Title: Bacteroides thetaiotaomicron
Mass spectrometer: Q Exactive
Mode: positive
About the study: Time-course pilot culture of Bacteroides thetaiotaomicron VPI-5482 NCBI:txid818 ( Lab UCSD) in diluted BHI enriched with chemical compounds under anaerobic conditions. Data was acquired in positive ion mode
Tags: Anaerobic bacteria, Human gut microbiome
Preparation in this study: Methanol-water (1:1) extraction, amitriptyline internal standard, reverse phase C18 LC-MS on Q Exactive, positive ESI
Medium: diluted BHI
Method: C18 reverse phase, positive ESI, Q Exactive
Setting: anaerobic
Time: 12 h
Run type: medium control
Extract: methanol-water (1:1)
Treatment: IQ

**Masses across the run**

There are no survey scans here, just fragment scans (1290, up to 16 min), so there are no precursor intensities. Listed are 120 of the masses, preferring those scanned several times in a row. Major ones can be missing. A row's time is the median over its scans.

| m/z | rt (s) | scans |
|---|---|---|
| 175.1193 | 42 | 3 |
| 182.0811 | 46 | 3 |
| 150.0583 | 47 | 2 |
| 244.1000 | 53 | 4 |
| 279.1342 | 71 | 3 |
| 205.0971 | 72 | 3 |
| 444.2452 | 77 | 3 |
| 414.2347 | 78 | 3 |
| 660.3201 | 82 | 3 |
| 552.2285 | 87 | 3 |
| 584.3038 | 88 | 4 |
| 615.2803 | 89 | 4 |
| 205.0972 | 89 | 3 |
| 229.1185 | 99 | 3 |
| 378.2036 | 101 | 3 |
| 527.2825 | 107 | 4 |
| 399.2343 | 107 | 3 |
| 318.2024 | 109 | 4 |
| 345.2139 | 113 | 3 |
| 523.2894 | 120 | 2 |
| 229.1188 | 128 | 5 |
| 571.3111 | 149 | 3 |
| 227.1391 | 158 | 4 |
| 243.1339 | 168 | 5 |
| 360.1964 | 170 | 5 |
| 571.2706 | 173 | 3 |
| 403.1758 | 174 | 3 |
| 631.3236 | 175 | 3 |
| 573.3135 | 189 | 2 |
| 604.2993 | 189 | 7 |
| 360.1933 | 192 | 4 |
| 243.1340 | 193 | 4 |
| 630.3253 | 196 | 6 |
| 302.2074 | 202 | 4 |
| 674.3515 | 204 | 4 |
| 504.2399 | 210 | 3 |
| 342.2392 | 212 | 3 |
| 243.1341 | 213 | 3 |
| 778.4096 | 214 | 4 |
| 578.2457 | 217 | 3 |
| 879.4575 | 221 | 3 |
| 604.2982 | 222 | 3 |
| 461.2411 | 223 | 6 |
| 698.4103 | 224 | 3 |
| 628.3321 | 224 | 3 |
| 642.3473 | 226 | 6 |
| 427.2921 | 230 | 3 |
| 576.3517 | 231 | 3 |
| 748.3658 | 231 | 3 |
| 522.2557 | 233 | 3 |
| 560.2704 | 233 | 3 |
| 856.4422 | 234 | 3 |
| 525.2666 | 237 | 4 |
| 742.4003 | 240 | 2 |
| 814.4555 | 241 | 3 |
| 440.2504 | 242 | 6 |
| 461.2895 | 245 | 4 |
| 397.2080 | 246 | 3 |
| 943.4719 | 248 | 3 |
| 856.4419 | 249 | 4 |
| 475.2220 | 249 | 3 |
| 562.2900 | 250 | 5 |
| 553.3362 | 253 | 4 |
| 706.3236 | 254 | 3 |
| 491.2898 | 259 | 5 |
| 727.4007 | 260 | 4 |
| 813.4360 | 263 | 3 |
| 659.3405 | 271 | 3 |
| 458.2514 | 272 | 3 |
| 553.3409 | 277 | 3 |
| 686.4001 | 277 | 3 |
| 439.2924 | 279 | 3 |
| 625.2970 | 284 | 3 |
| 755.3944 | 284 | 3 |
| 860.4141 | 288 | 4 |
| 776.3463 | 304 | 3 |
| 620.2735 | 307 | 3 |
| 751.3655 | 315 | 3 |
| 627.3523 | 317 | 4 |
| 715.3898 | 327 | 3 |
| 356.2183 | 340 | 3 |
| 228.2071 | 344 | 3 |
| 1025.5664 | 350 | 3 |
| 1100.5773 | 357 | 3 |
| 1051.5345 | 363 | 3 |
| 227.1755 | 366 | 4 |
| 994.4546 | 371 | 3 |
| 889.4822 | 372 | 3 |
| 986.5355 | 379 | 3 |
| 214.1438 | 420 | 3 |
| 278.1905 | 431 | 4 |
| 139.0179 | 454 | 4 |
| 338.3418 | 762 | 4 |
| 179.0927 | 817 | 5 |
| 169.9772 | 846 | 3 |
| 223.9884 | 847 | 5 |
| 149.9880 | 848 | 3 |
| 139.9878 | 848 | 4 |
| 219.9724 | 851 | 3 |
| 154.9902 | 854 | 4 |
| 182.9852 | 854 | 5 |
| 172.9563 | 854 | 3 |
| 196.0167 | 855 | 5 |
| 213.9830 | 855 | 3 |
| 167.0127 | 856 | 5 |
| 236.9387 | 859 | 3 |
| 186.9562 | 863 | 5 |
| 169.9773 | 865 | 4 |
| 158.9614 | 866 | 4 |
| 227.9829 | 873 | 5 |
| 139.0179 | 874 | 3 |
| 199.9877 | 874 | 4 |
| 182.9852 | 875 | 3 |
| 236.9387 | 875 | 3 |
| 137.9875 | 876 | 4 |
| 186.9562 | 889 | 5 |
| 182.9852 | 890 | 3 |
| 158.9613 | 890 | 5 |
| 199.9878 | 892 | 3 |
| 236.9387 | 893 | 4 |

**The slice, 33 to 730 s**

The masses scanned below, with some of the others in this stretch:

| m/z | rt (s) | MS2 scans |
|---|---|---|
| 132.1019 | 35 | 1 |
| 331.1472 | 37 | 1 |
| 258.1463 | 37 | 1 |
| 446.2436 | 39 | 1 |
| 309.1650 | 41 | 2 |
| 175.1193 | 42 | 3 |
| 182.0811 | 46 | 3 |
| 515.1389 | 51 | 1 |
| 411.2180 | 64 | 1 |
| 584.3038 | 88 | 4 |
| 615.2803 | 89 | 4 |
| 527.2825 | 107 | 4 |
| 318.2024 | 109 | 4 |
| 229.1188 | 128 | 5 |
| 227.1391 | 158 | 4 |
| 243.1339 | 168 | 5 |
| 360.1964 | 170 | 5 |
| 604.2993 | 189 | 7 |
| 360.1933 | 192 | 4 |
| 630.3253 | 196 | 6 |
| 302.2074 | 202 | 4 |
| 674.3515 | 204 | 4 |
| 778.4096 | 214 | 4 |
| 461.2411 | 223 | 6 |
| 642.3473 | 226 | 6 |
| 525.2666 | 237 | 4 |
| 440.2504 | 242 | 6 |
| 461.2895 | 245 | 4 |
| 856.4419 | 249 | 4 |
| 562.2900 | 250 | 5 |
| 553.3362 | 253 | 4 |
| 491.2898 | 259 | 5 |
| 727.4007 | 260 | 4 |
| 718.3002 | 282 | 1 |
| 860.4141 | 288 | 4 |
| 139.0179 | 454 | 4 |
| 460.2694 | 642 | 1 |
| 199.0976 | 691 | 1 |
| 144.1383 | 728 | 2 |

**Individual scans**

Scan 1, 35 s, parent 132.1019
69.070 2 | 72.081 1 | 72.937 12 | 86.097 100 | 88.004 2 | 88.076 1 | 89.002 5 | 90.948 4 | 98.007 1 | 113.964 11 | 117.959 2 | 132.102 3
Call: C6H14NO2+; most likely C6H13NO2 as [M+H]+. No structure assigned.
Assigned peaks: 132.102 = C6H14NO2+ (precursor); 86.097 = C5H12N+ (loss of CH2O2)
Possible structures for C6H13NO2 [M+H]+ (probability): Leucine, CC(C)CC(N)C(=O)O (29%); Isoleucine, CCC(C)C(N)C(=O)O (12%); Norleucine, CCCCC(N)C(=O)O (5%); none of these (54%)

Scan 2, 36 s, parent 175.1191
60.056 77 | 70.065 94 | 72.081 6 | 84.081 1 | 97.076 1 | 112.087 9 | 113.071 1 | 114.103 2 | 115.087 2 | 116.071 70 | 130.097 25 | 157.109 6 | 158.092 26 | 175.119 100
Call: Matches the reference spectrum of Arginine. Formula C6H14N4O2, ion [M+H]+, structure N(CCCC(N)C(=O)O)C(=N)N.
Assigned peaks: 175.119 = C6H15N4O2+ (precursor); 158.092 = C6H12N3O2+ (loss of NH3); 157.109 = C6H13N4O+ (loss of H2O); 130.097 = C5H12N3O+ (loss of CH3NO); 116.071 = C5H10NO2+ from *CCCC(N)C(=O)O; 115.087 = C5H11N2O+ (loss of CH4N2O); 114.103 = C5H12N3+ (loss of CH3NO2); 113.071 = C5H9N2O+ (loss of CH6N2O); 112.087 = C5H10N3+ (loss of CH5NO2); 72.081 = C4H10N+; 70.065 = C4H8N+

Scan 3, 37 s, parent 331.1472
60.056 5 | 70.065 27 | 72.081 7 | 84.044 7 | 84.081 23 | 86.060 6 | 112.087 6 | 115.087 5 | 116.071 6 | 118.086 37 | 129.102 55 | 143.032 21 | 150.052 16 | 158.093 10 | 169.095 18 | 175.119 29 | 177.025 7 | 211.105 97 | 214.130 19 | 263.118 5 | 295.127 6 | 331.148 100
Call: C12H24N2NaO7+; most likely C12H24N2O7 as [M+Na]+. No structure assigned.
Assigned peaks: 331.148 = C12H24N2NaO7+ (precursor); 211.105 = C8H16N2NaO3+; 169.095 = C6H14N2NaO2+; 150.052 = C6H9NNaO2+; 143.032 = C4H8NaO4+; 129.102 = C6H13N2O+; 118.086 = C5H12NO2+; 116.071 = C5H10NO2+; 115.087 = C5H11N2O+; 86.060 = C4H8NO+; 84.081 = C5H10N+; 84.044 = C4H6NO+; 72.081 = C4H10N+; 70.065 = C4H8N+

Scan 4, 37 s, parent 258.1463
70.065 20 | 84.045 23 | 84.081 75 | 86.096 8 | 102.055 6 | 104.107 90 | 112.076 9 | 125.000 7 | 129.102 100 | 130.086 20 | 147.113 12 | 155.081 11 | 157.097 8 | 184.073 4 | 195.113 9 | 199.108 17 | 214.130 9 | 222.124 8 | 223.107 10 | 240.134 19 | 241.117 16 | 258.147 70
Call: Small ions: 157.097 C7H13N2O2+, 155.081 C7H11N2O2+, 147.113 C6H15N2O2+, 130.086 C6H12NO2+, 129.102 C6H13N2O+, 112.076 C6H10NO+, 104.107 C5H14NO+, 102.055 C4H8NO2+, 86.096 C5H12N+, 84.081 C5H10N+, 84.045 C4H6NO+, 70.065 C4H8N+. Often a marker: 104.107 (choline), 84.081 (lysine or pipecolate immonium), 84.045 (glutamate or glutamine fragment); isomers are possible.

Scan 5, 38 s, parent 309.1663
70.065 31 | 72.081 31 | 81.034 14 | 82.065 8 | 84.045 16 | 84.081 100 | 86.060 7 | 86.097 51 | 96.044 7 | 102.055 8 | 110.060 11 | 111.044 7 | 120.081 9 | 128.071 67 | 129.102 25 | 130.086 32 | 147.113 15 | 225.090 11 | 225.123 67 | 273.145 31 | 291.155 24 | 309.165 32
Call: Elutes with scan 3, and together they fit one molecule, C12H24N2O7, as [M+Na]+ there and [M+H]+ here. C12H24N2O7, [M+H]+: fructosyl-lysine or an isomer (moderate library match). C(O)(C(O)CO)C(O)C(=O)CNCCCCC(N)C(=O)O.
Assigned peaks: 309.165 = C12H25N2O7+ (precursor); 291.155 = C12H23N2O6+ (loss of H2O); 273.145 = C12H21N2O5+ (loss of 2 H2O); 225.123 = C11H17N2O3+; 147.113 = C6H15N2O2+; 130.086 = C6H12NO2+; 128.071 = C6H10NO2+; 111.044 = C6H7O2+; 110.060 = C6H8NO+; 96.044 = C5H6NO+; 86.097 = C5H12N+; 84.081 = C5H10N+; 82.065 = C5H8N+; 81.034 = C5H5O+

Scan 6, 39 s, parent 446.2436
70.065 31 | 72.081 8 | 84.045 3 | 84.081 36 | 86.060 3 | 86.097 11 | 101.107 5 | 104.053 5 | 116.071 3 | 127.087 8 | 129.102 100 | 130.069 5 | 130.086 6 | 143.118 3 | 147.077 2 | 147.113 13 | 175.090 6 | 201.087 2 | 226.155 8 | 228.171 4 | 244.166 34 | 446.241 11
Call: C19H36N5O5S+; most likely C19H35N5O5S as [M+H]+. No structure assigned.
Assigned peaks: 446.241 = C19H36N5O5S+ (precursor); 244.166 = C11H22N3O3+; 226.155 = C11H20N3O2+; 175.090 = C7H15N2OS+; 147.113 = C6H15N2O2+; 130.086 = C6H12NO2+; 130.069 = C6H12NS+; 129.102 = C6H13N2O+; 127.087 = C6H11N2O+; 104.053 = C4H10NS+; 101.107 = C5H13N2+; 86.097 = C5H12N+; 84.081 = C5H10N+; 72.081 = C4H10N+; 70.065 = C4H8N+
Possible structures for C19H35N5O5S [M+H]+ (probability): CSCCC(NC(=O)C(C)N)C(=O)NC(CCCCN)C(=O)N1CCCC1C(=O)O (in silico) (13%); none of these (87%)

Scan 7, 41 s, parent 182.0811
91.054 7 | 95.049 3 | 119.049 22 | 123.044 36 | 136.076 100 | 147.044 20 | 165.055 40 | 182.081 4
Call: Tyrosine, C9H11NO3, [M+H]+, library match (level 2). SMILES c1cc(O)ccc1CC(N)C(=O)O.
Assigned peaks: 182.081 = C9H12NO3+ (precursor); 165.055 = C9H9O3+ (loss of NH3); 147.044 = C9H7O2+ (loss of H2O + NH3); 136.076 = C8H10NO+ (loss of CH2O2); 123.044 = C7H7O2+ (loss of C2H5NO); 119.049 = C8H7O+ (loss of CH5NO2); 95.049 = C6H7O+ (loss of C3H5NO2); 91.054 = C7H7+ (loss of C2H5NO3)

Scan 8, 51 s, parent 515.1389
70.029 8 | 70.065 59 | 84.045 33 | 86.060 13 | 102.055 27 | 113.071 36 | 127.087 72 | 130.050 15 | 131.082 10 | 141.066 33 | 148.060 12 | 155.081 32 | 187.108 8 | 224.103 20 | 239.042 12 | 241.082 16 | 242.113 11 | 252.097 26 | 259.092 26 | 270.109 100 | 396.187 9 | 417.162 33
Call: C16H28N4O13P+; most likely C16H27N4O13P as [M+H]+. No structure assigned.
Assigned peaks: 417.162 = C16H25N4O9+ (loss of H3PO4); 270.109 = C11H16N3O5+; 259.092 = C10H15N2O6+; 252.097 = C11H14N3O4+; 242.113 = C10H16N3O4+; 241.082 = C10H13N2O5+; 239.042 = C6H12N2O6P+; 224.103 = C10H14N3O3+; 187.108 = C8H15N2O3+; 155.081 = C7H11N2O2+; 148.060 = C5H10NO4+; 141.066 = C6H9N2O2+; 131.082 = C5H11N2O2+; 130.050 = C5H8NO3+; 127.087 = C6H11N2O+; 113.071 = C5H9N2O+; 102.055 = C4H8NO2+; 86.060 = C4H8NO+; 84.045 = C4H6NO+; 70.065 = C4H8N+; 70.029 = C3H4NO+

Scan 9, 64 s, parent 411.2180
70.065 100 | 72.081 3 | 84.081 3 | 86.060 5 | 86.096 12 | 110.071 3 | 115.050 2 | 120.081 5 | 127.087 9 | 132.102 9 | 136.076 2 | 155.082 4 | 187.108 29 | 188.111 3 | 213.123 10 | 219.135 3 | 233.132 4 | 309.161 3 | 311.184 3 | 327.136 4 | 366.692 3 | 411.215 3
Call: Small ions: 132.102 C6H14NO2+, 127.087 C6H11N2O+, 120.081 C8H10N+, 86.096 C5H12N+, 70.065 C4H8N+. Often a marker: 70.065 (proline immonium); isomers are possible.

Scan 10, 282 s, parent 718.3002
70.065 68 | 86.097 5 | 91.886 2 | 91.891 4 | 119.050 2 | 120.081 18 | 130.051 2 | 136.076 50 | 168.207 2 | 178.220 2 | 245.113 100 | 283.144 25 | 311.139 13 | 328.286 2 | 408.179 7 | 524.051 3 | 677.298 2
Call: Ion C36H41FN7O8+; neutral C36H40FN7O8, RDBE 20; structure open.
Assigned peaks: 311.139 = C18H19N2O3+; 136.076 = C8H10NO+; 120.081 = C8H10N+; 86.097 = C5H12N+; 70.065 = C4H8N+

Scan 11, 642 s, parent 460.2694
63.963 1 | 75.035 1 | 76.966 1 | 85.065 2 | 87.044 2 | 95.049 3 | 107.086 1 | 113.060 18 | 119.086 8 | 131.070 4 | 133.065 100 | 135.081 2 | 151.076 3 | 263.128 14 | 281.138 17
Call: Tentative composition C26H38NO6+.
Assigned peaks: 281.138 = C15H21O5+; 263.128 = C15H19O4+; 133.065 = C9H9O+; 131.070 = C6H11O3+; 119.086 = C9H11+; 113.060 = C6H9O2+

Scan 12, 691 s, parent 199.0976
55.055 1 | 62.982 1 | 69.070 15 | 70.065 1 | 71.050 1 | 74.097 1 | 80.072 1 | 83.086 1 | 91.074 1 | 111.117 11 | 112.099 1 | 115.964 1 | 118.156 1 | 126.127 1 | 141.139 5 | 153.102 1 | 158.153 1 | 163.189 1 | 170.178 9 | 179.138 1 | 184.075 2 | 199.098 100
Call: Small ions: 111.117 C8H15+, 83.086 C6H11+, 71.050 C4H7O+, 70.065 C4H8N+, 69.070 C5H9+, 55.055 C4H7+.

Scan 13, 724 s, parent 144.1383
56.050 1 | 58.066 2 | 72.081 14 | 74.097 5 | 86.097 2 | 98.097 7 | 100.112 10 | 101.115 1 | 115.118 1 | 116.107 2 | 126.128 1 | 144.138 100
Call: C8H18NO+; most likely C8H17NO as [M+H]+. No structure assigned.
Assigned peaks: 144.138 = C8H18NO+ (precursor); 126.128 = C8H16N+ (loss of H2O); 116.107 = C6H14NO+ (loss of C2H4); 100.112 = C6H14N+ (loss of C2H4O); 98.097 = C6H12N+ (loss of C2H6O); 86.097 = C5H12N+ (loss of C3H6O); 74.097 = C4H12N+ (loss of C4H6O); 72.081 = C4H10N+ (loss of C4H8O); 58.066 = C3H8N+ (loss of C5H10O); 56.050 = C3H6N+ (loss of C5H12O)
Possible structures for C8H17NO [M+H]+ (probability): 3-(diethylamino)butan-2-one, CCN(CC)C(C)C(C)=O (16%); none of these (84%)

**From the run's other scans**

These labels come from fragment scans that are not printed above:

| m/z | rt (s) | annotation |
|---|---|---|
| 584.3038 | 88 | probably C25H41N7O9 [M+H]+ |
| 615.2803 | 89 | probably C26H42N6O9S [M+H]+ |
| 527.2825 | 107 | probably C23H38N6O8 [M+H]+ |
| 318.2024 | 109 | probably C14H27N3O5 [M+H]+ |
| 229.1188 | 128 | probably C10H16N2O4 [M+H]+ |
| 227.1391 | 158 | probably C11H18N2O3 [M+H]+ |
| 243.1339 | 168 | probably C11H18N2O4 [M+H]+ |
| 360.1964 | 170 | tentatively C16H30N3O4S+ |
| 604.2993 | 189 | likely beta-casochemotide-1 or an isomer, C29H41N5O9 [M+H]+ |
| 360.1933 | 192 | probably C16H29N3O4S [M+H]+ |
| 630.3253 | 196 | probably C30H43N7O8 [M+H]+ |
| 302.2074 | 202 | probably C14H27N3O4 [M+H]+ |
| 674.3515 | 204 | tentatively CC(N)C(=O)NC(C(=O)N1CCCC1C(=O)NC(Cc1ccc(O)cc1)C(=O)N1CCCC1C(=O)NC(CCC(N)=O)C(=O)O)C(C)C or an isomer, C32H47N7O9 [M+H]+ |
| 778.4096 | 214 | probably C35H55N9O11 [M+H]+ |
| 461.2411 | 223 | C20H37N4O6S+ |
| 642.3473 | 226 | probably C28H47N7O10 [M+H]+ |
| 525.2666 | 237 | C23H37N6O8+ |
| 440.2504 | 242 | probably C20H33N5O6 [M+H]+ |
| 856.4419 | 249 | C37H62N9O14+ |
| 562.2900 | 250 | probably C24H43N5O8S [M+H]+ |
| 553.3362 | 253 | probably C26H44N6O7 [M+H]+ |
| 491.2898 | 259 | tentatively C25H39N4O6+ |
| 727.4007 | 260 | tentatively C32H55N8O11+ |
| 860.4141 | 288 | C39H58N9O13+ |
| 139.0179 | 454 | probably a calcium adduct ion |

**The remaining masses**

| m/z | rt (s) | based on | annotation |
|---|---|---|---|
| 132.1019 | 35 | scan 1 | probably C6H13NO2 [M+H]+ |
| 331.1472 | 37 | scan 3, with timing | probably [M+Na]+ of the molecule that gives 309.1650 (tentatively fructosyl-lysine or an isomer) |
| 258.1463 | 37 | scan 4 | unknown |
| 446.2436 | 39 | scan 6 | probably C19H35N5O5S [M+H]+ |
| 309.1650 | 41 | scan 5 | tentatively fructosyl-lysine or an isomer, C12H24N2O7 [M+H]+ |
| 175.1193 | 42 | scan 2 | putatively Arginine, C6H14N4O2 [M+H]+ |
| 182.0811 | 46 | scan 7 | putatively Tyrosine, C9H11NO3 [M+H]+ |
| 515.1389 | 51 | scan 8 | probably C16H27N4O13P [M+H]+ |
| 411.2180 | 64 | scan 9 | unknown |
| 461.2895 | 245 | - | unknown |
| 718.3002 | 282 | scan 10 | C36H41FN7O8+ |
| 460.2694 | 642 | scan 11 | tentatively C26H38NO6+ |
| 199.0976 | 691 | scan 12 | unknown |
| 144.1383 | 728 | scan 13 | probably C8H17NO [M+H]+ |

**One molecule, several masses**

- At 41 s, 2 masses probably come from one molecule, tentatively fructosyl-lysine or an isomer (C12H24N2O7): 309.1650 [M+H]+ and 331.1472 [M+Na]+.